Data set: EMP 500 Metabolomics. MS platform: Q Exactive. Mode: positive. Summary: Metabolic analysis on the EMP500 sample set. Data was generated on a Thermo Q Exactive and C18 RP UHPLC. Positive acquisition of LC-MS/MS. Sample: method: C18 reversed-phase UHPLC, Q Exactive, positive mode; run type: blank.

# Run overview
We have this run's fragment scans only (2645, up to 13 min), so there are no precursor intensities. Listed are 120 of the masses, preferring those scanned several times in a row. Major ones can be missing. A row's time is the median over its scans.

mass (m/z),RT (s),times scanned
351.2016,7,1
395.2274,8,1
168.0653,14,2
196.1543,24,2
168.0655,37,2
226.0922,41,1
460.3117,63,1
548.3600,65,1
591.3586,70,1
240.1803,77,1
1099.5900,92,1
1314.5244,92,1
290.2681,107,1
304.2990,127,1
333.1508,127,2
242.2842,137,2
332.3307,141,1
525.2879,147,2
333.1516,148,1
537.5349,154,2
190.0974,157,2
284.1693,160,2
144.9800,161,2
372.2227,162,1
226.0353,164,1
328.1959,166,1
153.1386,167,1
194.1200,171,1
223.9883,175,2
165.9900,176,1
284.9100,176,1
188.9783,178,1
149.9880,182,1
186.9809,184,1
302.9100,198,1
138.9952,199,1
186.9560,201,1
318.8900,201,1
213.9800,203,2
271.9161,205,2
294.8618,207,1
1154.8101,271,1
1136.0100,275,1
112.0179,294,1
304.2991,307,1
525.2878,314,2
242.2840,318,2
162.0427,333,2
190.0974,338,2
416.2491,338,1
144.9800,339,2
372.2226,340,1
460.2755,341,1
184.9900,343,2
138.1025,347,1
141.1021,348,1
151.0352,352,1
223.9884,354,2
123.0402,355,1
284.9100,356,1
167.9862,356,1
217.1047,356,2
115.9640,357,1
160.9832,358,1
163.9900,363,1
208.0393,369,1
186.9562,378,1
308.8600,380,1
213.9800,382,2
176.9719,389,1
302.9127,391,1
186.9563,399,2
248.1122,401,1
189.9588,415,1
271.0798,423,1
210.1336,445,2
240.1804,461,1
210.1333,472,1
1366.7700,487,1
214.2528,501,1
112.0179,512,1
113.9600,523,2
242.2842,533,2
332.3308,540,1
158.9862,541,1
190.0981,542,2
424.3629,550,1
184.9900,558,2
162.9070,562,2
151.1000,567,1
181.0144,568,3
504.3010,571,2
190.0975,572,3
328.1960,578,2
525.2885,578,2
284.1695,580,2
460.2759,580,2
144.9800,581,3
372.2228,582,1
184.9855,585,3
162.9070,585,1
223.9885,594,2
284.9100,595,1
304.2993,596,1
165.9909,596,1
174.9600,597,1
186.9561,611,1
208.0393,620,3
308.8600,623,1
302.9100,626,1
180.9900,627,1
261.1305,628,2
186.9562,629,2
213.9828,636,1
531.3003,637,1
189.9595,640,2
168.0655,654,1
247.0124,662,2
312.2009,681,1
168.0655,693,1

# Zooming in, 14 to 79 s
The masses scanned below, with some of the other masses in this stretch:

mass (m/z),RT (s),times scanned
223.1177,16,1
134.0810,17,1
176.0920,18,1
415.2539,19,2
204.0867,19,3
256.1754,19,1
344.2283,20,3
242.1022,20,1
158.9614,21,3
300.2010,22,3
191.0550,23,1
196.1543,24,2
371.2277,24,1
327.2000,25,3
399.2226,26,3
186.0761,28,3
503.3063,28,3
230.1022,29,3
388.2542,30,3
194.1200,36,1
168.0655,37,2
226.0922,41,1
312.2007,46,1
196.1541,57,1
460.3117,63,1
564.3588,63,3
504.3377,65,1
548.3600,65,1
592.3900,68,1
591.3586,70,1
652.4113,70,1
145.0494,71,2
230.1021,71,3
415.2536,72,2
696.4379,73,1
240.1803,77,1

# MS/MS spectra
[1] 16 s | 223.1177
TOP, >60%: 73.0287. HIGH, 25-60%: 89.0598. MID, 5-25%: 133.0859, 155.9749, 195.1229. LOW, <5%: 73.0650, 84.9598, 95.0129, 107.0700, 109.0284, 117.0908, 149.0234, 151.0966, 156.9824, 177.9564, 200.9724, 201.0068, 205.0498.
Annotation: Tentatively 2-[2-[2-(2-hydroxyethoxy)ethoxy]ethoxy]ethyl formate, O=COCCOCCOCCOCCO or a related isomer (C9H18O6, [M+H]+). Confidence 0.52. Likely class: Carboxylic acids and derivatives.
Peak formulas, by exact mass: 73.0287 = C3H5O2+ (C6H14O4 lost); 89.0598 = C4H9O2+ (C5H10O4 lost); 195.1229 = C8H19O5+ (CO lost)
Structure candidates for C9H18O6 [M+H]+, most likely first: 44% 2-[2-[2-(2-hydroxyethoxy)ethoxy]ethoxy]ethyl formate, O=COCCOCCOCCOCCO; 56% not listed

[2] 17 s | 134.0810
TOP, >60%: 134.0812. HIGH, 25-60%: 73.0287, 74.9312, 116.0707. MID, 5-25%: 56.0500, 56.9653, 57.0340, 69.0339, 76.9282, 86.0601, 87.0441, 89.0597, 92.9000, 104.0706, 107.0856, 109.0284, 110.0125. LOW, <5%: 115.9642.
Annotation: The ion is C5H12NO3+. Confidence 0.99.
Peak formulas, by exact mass: 56.0500 = C3H6N+ (C2H6O3 lost); 57.0340 = C3H5O+ (C2H7NO2 lost); 69.0339 = C4H5O+; 73.0287 = C3H5O2+ (C2H7NO lost); 86.0601 = C4H8NO+ (CH4O2 lost); 87.0441 = C4H7O2+ (CH5NO lost); 89.0597 = C4H9O2+ (CH3NO lost); 104.0706 = C4H10NO2+ (CH2O lost); 116.0707 = C5H10NO2+ (H2O lost); 134.0812 = C5H12NO3+ (precursor)

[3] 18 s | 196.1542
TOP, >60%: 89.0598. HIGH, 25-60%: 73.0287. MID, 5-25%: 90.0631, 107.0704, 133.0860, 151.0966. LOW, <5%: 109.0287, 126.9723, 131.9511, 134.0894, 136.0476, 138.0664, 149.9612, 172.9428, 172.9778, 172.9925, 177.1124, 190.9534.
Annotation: [M+NH4]+ of C8H18O4; probably 2-[2-(2-Ethoxyethoxy)ethoxy]ethanol, CCOCCOCCOCCO or a near isomer. Confidence 0.78. Likely class: Organooxygen compounds.
Peak formulas, by exact mass: 73.0287 = C3H5O2+; 89.0598 = C4H9O2+; 107.0704 = C4H11O3+ (C4H11NO lost); 151.0966 = C6H15O4+ (C2H7N lost)
Structure candidates for C8H18O4 [M+NH4]+, most likely first: 40% 2-[2-(2-Ethoxyethoxy)ethoxy]ethanol, CCOCCOCCOCCO; 60% not listed

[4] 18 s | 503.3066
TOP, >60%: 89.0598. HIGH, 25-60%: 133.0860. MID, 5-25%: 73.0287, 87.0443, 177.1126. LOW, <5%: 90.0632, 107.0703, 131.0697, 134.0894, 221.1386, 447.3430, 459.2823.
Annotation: [M+H]+, C22H46O12, C(COCCOCCOCCOCCOCCOCCOCCOCCO)OCCOCCO, undecaethylene glycol [level 2]. (Organic oxygen compounds / Organooxygen compounds).
Peak formulas, by exact mass: 87.0443 = C4H7O2+; 89.0598 = C4H9O2+ (*CCOCCO); 107.0703 = C4H11O3+ (*OCCOCCO); 131.0697 = C6H11O3+; 221.1386 = C10H21O5+ (*CCOCCOCCOCCOCCO)

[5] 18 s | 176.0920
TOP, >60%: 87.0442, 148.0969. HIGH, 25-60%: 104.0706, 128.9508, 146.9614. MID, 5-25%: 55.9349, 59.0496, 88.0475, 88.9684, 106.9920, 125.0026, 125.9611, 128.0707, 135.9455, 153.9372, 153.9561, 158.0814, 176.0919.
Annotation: Tentative composition C7H14NO4+. Confidence 0.55.
Peak formulas, by exact mass: 59.0496 = C3H7O+ (C4H7NO3 lost); 87.0442 = C4H7O2+ (C3H7NO2 lost); 104.0706 = C4H10NO2+ (C3H4O2 lost); 128.0707 = C6H10NO2+ (CH4O2 lost); 148.0969 = C6H14NO3+ (CO lost); 158.0814 = C7H12NO3+ (H2O lost); 176.0919 = C7H14NO4+ (precursor)

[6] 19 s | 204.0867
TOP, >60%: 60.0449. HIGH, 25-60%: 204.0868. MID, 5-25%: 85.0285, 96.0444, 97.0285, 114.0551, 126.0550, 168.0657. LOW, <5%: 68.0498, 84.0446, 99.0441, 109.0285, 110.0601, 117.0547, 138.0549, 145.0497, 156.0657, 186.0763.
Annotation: Level 3: related to the [M+H-H2O]+ ion of Glucosamine, NC1C(O)OC(CO)C(O)C1O, with +C2H2O (+42.0106 Da). Ion formula C8H14NO5+. The formula is firmer than the structure.
Peak formulas, by exact mass: 60.0449 = C2H6NO+ (C6H8O4 lost); 68.0498 = C4H6N+ (C4H8O5 lost); 84.0446 = C4H6NO+ (C4H8O4 lost); 85.0285 = C4H5O2+ (C4H9NO3 lost); 96.0444 = C5H6NO+ (C3H8O4 lost); 97.0285 = C5H5O2+ (C3H9NO3 lost); 99.0441 = C5H7O2+ (C3H7NO3 lost); 109.0285 = C6H5O2+; 110.0601 = C6H8NO+ (C2H6O4 lost); 114.0551 = C5H8NO2+ (C3H6O3 lost); 126.0550 = C6H8NO2+ (C2H6O3 lost); 138.0549 = C7H8NO2+; 145.0497 = C6H9O4+ (C2H5NO lost); 156.0657 = C7H10NO3+ (CH4O2 lost); 168.0657 = C8H10NO3+ (2 H2O lost); 186.0763 = C8H12NO4+ (H2O lost); 204.0868 = C8H14NO5+ (precursor)

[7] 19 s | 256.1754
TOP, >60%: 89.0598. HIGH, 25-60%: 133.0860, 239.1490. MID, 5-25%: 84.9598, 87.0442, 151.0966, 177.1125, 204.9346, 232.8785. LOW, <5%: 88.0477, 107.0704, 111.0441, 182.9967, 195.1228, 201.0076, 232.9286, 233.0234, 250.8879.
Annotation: [M+NH4]+ of C10H22O6; probably pentaethylene glycol, OCCOCCOCCOCCOCCO or a near isomer. Confidence 0.74. Likely class: Organooxygen compounds.
Peak formulas, by exact mass: 87.0442 = C4H7O2+; 89.0598 = C4H9O2+; 151.0966 = C6H15O4+ (C4H11NO2 lost); 239.1490 = C10H23O6+ (NH3 lost)
Structure candidates for C10H22O6 [M+NH4]+, most likely first: 45% pentaethylene glycol, OCCOCCOCCOCCOCCO; 55% not listed

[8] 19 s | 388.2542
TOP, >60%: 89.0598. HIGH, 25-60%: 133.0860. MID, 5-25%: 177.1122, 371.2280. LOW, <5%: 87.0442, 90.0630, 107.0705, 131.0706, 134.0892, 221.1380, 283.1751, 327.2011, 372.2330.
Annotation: Best structure, with high confidence: Octaethylene glycol, OCCOCCOCCOCCOCCOCCOCCOCCO (C16H34O9, [M+NH4]+). Confidence 0.91. Likely class: Organooxygen compounds.
Peak formulas, by exact mass: 87.0442 = C4H7O2+; 89.0598 = C4H9O2+ (*CCOCCO); 371.2280 = C16H35O9+ (NH3 lost)
Structure candidates for C16H34O9 [M+NH4]+, most likely first: 91% Octaethylene glycol, OCCOCCOCCOCCOCCOCCOCCOCCO; 9% not listed

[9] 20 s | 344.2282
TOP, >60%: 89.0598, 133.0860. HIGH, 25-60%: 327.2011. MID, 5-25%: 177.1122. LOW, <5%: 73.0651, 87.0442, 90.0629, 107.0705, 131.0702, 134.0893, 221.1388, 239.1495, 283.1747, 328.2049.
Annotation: Best structure, with high confidence: heptaethylene glycol, OCCOCCOCCOCCOCCOCCOCCO (C14H30O8, [M+NH4]+). Confidence 0.96. Likely class: Organooxygen compounds.
Peak formulas, by exact mass: 87.0442 = C4H7O2+; 89.0598 = C4H9O2+ (*CCOCCO); 327.2011 = C14H31O8+ (NH3 lost)
Structure candidates for C14H30O8 [M+NH4]+, most likely first: 96% heptaethylene glycol, OCCOCCOCCOCCOCCOCCOCCO; 4% not listed

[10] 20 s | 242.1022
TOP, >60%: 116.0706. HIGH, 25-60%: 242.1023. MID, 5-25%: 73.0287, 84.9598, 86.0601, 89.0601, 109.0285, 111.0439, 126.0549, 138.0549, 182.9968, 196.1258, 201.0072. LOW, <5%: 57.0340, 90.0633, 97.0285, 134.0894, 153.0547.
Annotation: Tentative composition C11H16NO5+. Confidence 0.69.
Peak formulas, by exact mass: 73.0287 = C3H5O2+ (C8H11NO3 lost); 86.0601 = C4H8NO+ (C7H8O4 lost); 89.0601 = C4H9O2+ (C7H7NO3 lost); 109.0285 = C6H5O2+ (C5H11NO3 lost); 111.0439 = C6H7O2+ (C5H9NO3 lost); 116.0706 = C5H10NO2+ (C6H6O3 lost); 126.0549 = C6H8NO2+ (C5H8O3 lost); 138.0549 = C7H8NO2+ (C4H8O3 lost); 242.1023 = C11H16NO5+ (precursor)

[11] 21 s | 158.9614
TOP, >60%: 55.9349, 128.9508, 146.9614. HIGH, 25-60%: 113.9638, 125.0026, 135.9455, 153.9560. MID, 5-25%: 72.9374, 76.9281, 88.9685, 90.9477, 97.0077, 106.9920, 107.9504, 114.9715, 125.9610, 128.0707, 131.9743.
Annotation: Reads as salt cluster ion. Confidence 0.80.

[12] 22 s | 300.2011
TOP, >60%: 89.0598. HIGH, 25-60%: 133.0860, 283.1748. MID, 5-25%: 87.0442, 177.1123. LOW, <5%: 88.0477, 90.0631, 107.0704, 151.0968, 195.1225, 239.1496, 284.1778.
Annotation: Best structure, with high confidence: Hexaethylene glycol, OCCOCCOCCOCCOCCOCCO (C12H26O7, [M+NH4]+). Confidence 0.95. Likely class: Organooxygen compounds.
Peak formulas, by exact mass: 87.0442 = C4H7O2+; 89.0598 = C4H9O2+ (*CCOCCO); 283.1748 = C12H27O7+ (NH3 lost)
Structure candidates for C12H26O7 [M+NH4]+, most likely first: 95% Hexaethylene glycol, OCCOCCOCCOCCOCCOCCO; 5% not listed

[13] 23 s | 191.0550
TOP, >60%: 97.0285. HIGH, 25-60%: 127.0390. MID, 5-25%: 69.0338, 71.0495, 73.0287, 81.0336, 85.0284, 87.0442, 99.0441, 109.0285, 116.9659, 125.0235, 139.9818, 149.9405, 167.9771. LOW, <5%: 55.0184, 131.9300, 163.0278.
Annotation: The ion is C7H11O6+. Confidence 0.99.
Peak formulas, by exact mass: 55.0184 = C3H3O+ (C4H8O5 lost); 69.0338 = C4H5O+ (C3H6O5 lost); 71.0495 = C4H7O+ (C3H4O5 lost); 73.0287 = C3H5O2+ (C4H6O4 lost); 81.0336 = C5H5O+ (C2H6O5 lost); 85.0284 = C4H5O2+ (C3H6O4 lost); 87.0442 = C4H7O2+ (C3H4O4 lost); 97.0285 = C5H5O2+ (C2H6O4 lost); 99.0441 = C5H7O2+ (C2H4O4 lost); 109.0285 = C6H5O2+; 125.0235 = C6H5O3+; 127.0390 = C6H7O3+ (CH2O2 + H2O lost)

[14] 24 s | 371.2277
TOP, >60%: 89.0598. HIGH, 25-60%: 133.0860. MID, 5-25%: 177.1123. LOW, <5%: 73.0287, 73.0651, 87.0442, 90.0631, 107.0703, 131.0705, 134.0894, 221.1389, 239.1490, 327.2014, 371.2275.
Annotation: Octaethylene glycol, OCCOCCOCCOCCOCCOCCOCCOCCO or a close isomer (C16H34O9, [M+H]+). Confidence 0.93. Likely class: Organooxygen compounds.
Peak formulas, by exact mass: 87.0442 = C4H7O2+; 89.0598 = C4H9O2+; 327.2014 = C14H31O8+ (C2H4O lost); 371.2275 = C16H35O9+ (precursor)
Structure candidates for C16H34O9 [M+H]+, most likely first: 46% Octaethylene glycol, OCCOCCOCCOCCOCCOCCOCCOCCO; 54% not listed

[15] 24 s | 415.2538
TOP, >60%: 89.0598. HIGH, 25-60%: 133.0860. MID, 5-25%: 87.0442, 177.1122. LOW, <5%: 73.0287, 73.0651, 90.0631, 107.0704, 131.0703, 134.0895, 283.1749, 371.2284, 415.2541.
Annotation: Formula C18H38O10, ion [M+H]+. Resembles Nonaethylene glycol (C(COCCOCCOCCOCCOCCOCCO)OCCOCCO) but not peak for peak; possibly an isomer. (Organooxygen compounds).
Peak formulas, by exact mass: 87.0442 = C4H7O2+; 89.0598 = C4H9O2+; 107.0704 = C4H11O3+; 131.0703 = C6H11O3+; 283.1749 = C12H27O7+ (C6H12O3 lost); 371.2284 = C16H35O9+ (C2H4O lost); 415.2541 = C18H39O10+ (precursor)

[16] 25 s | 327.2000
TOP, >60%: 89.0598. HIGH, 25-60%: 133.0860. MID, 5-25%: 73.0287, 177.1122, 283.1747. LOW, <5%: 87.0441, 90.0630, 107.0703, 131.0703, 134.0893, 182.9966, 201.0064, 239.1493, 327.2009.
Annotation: The ion is C14H31O8+. Confidence 1.00. Likely class: Organooxygen compounds. Possibly formed in the source.
Peak formulas, by exact mass: 73.0287 = C3H5O2+; 87.0441 = C4H7O2+; 89.0598 = C4H9O2+; 283.1747 = C12H27O7+ (C2H4O lost); 327.2009 = C14H31O8+ (precursor)

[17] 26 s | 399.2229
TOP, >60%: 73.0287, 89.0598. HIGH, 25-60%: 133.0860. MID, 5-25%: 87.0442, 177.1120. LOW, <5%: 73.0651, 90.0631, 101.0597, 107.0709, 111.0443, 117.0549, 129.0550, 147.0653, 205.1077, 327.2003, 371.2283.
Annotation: Ion C17H35O10+, likely [M+H]+ of C17H34O10; structure open. Confidence 0.93.
Peak formulas, by exact mass: 73.0287 = C3H5O2+; 87.0442 = C4H7O2+; 89.0598 = C4H9O2+
Structure candidates for C17H34O10 [M+H]+, most likely first: 17% O=COCCOCCOCCOCCOCCOCCOCCOCCO (in silico); 15% O=C(O)CCOCCOCCOCCOCCOCCOCCOCCO; 68% not listed

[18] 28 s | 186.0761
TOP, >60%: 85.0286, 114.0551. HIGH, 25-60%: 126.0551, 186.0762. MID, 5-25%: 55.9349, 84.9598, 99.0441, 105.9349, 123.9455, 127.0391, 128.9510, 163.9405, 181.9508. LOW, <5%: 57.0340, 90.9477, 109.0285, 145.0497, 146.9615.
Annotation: The ion is C8H12NO4+. Confidence 0.99.
Peak formulas, by exact mass: 85.0286 = C4H5O2+ (C4H7NO2 lost); 99.0441 = C5H7O2+ (C3H5NO2 lost); 109.0285 = C6H5O2+ (C2H7NO2 lost); 114.0551 = C5H8NO2+ (C3H4O2 lost); 126.0551 = C6H8NO2+ (C2H4O2 lost); 127.0391 = C6H7O3+ (C2H5NO lost); 145.0497 = C6H9O4+ (C2H3N lost); 186.0762 = C8H12NO4+ (precursor)

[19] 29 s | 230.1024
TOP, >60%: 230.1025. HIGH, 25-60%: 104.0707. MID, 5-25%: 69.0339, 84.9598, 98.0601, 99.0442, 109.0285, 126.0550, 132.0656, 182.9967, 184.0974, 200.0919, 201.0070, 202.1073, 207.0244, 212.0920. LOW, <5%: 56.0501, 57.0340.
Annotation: The ion is C10H16NO5+. Confidence 0.99.
Peak formulas, by exact mass: 56.0501 = C3H6N+ (C7H10O5 lost); 57.0340 = C3H5O+ (C7H11NO4 lost); 69.0339 = C4H5O+ (C6H11NO4 lost); 98.0601 = C5H8NO+ (C5H8O4 lost); 99.0442 = C5H7O2+ (C5H9NO3 lost); 104.0707 = C4H10NO2+ (C6H6O3 lost); 109.0285 = C6H5O2+ (C4H11NO3 lost); 126.0550 = C6H8NO2+ (C4H8O3 lost); 132.0656 = C5H10NO3+ (C5H6O2 lost); 184.0974 = C9H14NO3+ (CH2O2 lost); 200.0919 = C9H14NO4+ (CH2O lost); 202.1073 = C9H16NO4+ (CO lost); 212.0920 = C10H14NO4+ (H2O lost); 230.1025 = C10H16NO5+ (precursor)

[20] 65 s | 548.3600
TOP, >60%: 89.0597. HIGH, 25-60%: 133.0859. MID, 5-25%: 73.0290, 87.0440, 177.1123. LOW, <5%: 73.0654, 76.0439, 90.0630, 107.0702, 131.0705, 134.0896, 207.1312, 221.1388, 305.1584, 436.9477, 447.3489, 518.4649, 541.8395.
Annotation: Low-mass fragments fit 89.0597 C4H9O2+, 87.0440 C4H7O2+, 73.0290 C3H5O2+. Commonly read as 89.0597 (polyethylene glycol unit), though other structures fit.

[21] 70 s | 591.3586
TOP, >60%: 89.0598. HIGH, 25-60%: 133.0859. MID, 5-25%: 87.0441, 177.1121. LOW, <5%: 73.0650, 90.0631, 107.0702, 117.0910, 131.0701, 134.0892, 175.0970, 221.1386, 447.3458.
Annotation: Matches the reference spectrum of HO-PEG13-OH. Formula C26H54O14, ion [M+H]+, structure OCCOCCOCCOCCOCCOCCOCCOCCOCCOCCOCCOCCOCCO. Stereochemistry is not determined.
Peak formulas, by exact mass: 87.0441 = C4H7O2+; 89.0598 = C4H9O2+ (*CCOCCO); 117.0910 = C6H13O2+; 131.0701 = C6H11O3+; 175.0970 = C8H15O4+; 221.1386 = C10H21O5+ (*CCOCCOCCOCCOCCO)

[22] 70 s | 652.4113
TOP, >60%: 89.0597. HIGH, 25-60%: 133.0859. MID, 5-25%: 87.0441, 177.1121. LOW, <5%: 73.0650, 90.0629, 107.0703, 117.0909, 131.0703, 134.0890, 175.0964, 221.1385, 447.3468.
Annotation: Tentative: HO-PEG14-OH (C28H58O15, [M+NH4]+), OCCOCCOCCOCCOCCOCCOCCOCCOCCOCCOCCOCCOCCOCCO, or a close isomer.
Peak formulas, by exact mass: 73.0650 = C4H9O+; 87.0441 = C4H7O2+; 89.0597 = C4H9O2+; 117.0909 = C6H13O2+; 131.0703 = C6H11O3+; 175.0964 = C8H15O4+; 221.1385 = C10H21O5+

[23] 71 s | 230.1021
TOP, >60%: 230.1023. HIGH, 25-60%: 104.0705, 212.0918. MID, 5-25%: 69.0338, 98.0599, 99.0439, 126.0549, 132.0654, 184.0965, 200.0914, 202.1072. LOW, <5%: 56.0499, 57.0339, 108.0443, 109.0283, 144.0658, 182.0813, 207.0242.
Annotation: The ion is C10H16NO5+. Confidence 0.99.
Peak formulas, by exact mass: 56.0499 = C3H6N+ (C7H10O5 lost); 57.0339 = C3H5O+ (C7H11NO4 lost); 69.0338 = C4H5O+ (C6H11NO4 lost); 98.0599 = C5H8NO+ (C5H8O4 lost); 99.0439 = C5H7O2+ (C5H9NO3 lost); 104.0705 = C4H10NO2+ (C6H6O3 lost); 108.0443 = C6H6NO+ (C4H10O4 lost); 109.0283 = C6H5O2+ (C4H11NO3 lost); 126.0549 = C6H8NO2+ (C4H8O3 lost); 132.0654 = C5H10NO3+ (C5H6O2 lost); 144.0658 = C6H10NO3+ (C4H6O2 lost); 182.0813 = C9H12NO3+ (CH4O2 lost); 184.0965 = C9H14NO3+ (CH2O2 lost); 200.0914 = C9H14NO4+ (CH2O lost); 202.1072 = C9H16NO4+ (CO lost); 212.0918 = C10H14NO4+ (H2O lost); 230.1023 = C10H16NO5+ (precursor)

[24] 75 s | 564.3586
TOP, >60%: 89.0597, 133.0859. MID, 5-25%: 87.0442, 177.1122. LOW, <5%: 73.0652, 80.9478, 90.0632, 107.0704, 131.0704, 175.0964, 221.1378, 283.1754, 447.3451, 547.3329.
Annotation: dodecaethylene glycol, C24H50O13, [M+NH4]+, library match (level 2). SMILES OCCOCCOCCOCCOCCOCCOCCOCCOCCOCCOCCOCCO. (Organic oxygen compounds > Organooxygen compounds).
Peak formulas, by exact mass: 73.0652 = C4H9O+; 87.0442 = C4H7O2+; 89.0597 = C4H9O2+ (*CCOCCO); 131.0704 = C6H11O3+; 175.0964 = C8H15O4+; 221.1378 = C10H21O5+ (*CCOCCOCCOCCOCCO); 547.3329 = C24H51O13+ (NH3 lost)

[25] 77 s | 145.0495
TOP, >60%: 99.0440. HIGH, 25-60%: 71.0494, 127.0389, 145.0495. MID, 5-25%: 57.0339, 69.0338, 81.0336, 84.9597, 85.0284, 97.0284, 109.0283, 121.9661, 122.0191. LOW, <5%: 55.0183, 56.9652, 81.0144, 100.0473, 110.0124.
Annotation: Level 3: related to the [M+H-H2O]+ ion of Monomethyl glutaric acid, COC(=O)CCCC(=O)O, with +O (+15.9949 Da). That gives C6H9O4+. The scaffold is a hypothesis.
Peak formulas, by exact mass: 55.0183 = C3H3O+ (C3H6O3 lost); 57.0339 = C3H5O+ (C3H4O3 lost); 69.0338 = C4H5O+ (C2H4O3 lost); 71.0494 = C4H7O+ (C2H2O3 lost); 81.0336 = C5H5O+ (CH2O2 + H2O lost); 85.0284 = C4H5O2+ (C2H4O2 lost); 97.0284 = C5H5O2+ (CH4O2 lost); 99.0440 = C5H7O2+ (CH2O2 lost); 127.0389 = C6H7O3+ (H2O lost); 145.0495 = C6H9O4+ (precursor)

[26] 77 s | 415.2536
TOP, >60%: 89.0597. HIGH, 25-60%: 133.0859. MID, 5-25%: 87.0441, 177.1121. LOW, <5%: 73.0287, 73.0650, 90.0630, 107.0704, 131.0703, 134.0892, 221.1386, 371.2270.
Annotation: Tentative: Nonaethylene glycol (C18H38O10, [M+H]+), OCCOCCOCCOCCOCCOCCOCCOCCOCCO, or a close isomer. Compound class: Organooxygen compounds.
Peak formulas, by exact mass: 87.0441 = C4H7O2+; 89.0597 = C4H9O2+; 107.0704 = C4H11O3+; 131.0703 = C6H11O3+; 221.1386 = C10H21O5+ (C8H18O5 lost); 371.2270 = C16H35O9+ (C2H4O lost)

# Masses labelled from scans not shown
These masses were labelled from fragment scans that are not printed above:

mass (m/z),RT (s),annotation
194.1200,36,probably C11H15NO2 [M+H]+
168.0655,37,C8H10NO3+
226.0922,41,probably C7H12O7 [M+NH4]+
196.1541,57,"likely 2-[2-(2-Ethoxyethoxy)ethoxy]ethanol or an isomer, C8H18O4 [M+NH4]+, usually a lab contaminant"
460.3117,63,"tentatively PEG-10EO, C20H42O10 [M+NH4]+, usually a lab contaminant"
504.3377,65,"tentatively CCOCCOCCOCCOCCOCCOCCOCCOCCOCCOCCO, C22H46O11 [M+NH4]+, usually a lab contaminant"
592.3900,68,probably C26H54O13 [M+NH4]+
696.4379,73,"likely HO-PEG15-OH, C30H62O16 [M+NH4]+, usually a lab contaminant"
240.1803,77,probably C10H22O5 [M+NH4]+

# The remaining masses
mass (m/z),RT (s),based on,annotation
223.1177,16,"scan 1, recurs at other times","tentatively 2-[2-[2-(2-hydroxyethoxy)ethoxy]ethoxy]ethyl formate or an isomer, C9H18O6 [M+H]+, usually a lab contaminant (perhaps background, or a peak's tail)"
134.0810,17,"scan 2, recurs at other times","C5H12NO3+ (perhaps background, or a peak's tail)"
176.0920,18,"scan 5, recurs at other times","tentatively C7H14NO4+ (perhaps background, or a peak's tail)"
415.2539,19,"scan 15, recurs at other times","tentatively Nonaethylene glycol or an isomer, C18H38O10 [M+H]+, usually a lab contaminant (perhaps background, or a peak's tail)"
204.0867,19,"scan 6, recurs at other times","C8H14NO5+ (perhaps background, or a peak's tail)"
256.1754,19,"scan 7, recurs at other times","likely pentaethylene glycol or an isomer, C10H22O6 [M+NH4]+, usually a lab contaminant (perhaps background, or a peak's tail)"
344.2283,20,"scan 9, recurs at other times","heptaethylene glycol, C14H30O8 [M+NH4]+, usually a lab contaminant (perhaps background, or a peak's tail)"
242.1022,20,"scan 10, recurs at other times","tentatively C11H16NO5+ (perhaps background, or a peak's tail)"
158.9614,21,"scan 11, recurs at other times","probably a salt cluster ion (perhaps background, or a peak's tail)"
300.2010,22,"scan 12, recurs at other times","Hexaethylene glycol, C12H26O7 [M+NH4]+, usually a lab contaminant (perhaps background, or a peak's tail)"
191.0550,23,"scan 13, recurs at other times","C7H11O6+ (perhaps background, or a peak's tail)"
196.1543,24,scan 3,"likely 2-[2-(2-Ethoxyethoxy)ethoxy]ethanol or an isomer, C8H18O4 [M+NH4]+, usually a lab contaminant"
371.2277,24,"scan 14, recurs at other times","Octaethylene glycol or an isomer, C16H34O9 [M+H]+, usually a lab contaminant (perhaps background, or a peak's tail)"
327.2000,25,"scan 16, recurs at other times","C14H31O8+ (perhaps background, or a peak's tail)"
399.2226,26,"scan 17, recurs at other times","probably C17H34O10 [M+H]+ (perhaps background, or a peak's tail)"
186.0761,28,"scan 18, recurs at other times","C8H12NO4+ (perhaps background, or a peak's tail)"
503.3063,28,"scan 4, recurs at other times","putatively undecaethylene glycol, C22H46O12 [M+H]+, usually a lab contaminant (perhaps background, or a peak's tail)"
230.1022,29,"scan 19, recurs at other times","C10H16NO5+ (perhaps background, or a peak's tail)"
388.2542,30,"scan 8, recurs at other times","Octaethylene glycol, C16H34O9 [M+NH4]+, usually a lab contaminant (perhaps background, or a peak's tail)"
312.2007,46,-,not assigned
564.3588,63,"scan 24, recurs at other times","putatively dodecaethylene glycol, C24H50O13 [M+NH4]+, usually a lab contaminant (perhaps background, or a peak's tail)"
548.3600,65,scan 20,not assigned
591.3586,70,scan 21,"putatively HO-PEG13-OH, C26H54O14 [M+H]+, usually a lab contaminant"
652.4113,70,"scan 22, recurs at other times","tentatively HO-PEG14-OH or an isomer, C28H58O15 [M+NH4]+, usually a lab contaminant (perhaps background, or a peak's tail)"
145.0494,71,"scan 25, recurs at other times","C6H9O4+ (perhaps background, or a peak's tail)"
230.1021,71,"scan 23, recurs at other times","C10H16NO5+ (perhaps background, or a peak's tail)"
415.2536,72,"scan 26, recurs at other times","tentatively Nonaethylene glycol or an isomer, C18H38O10 [M+H]+, usually a lab contaminant (perhaps background, or a peak's tail)"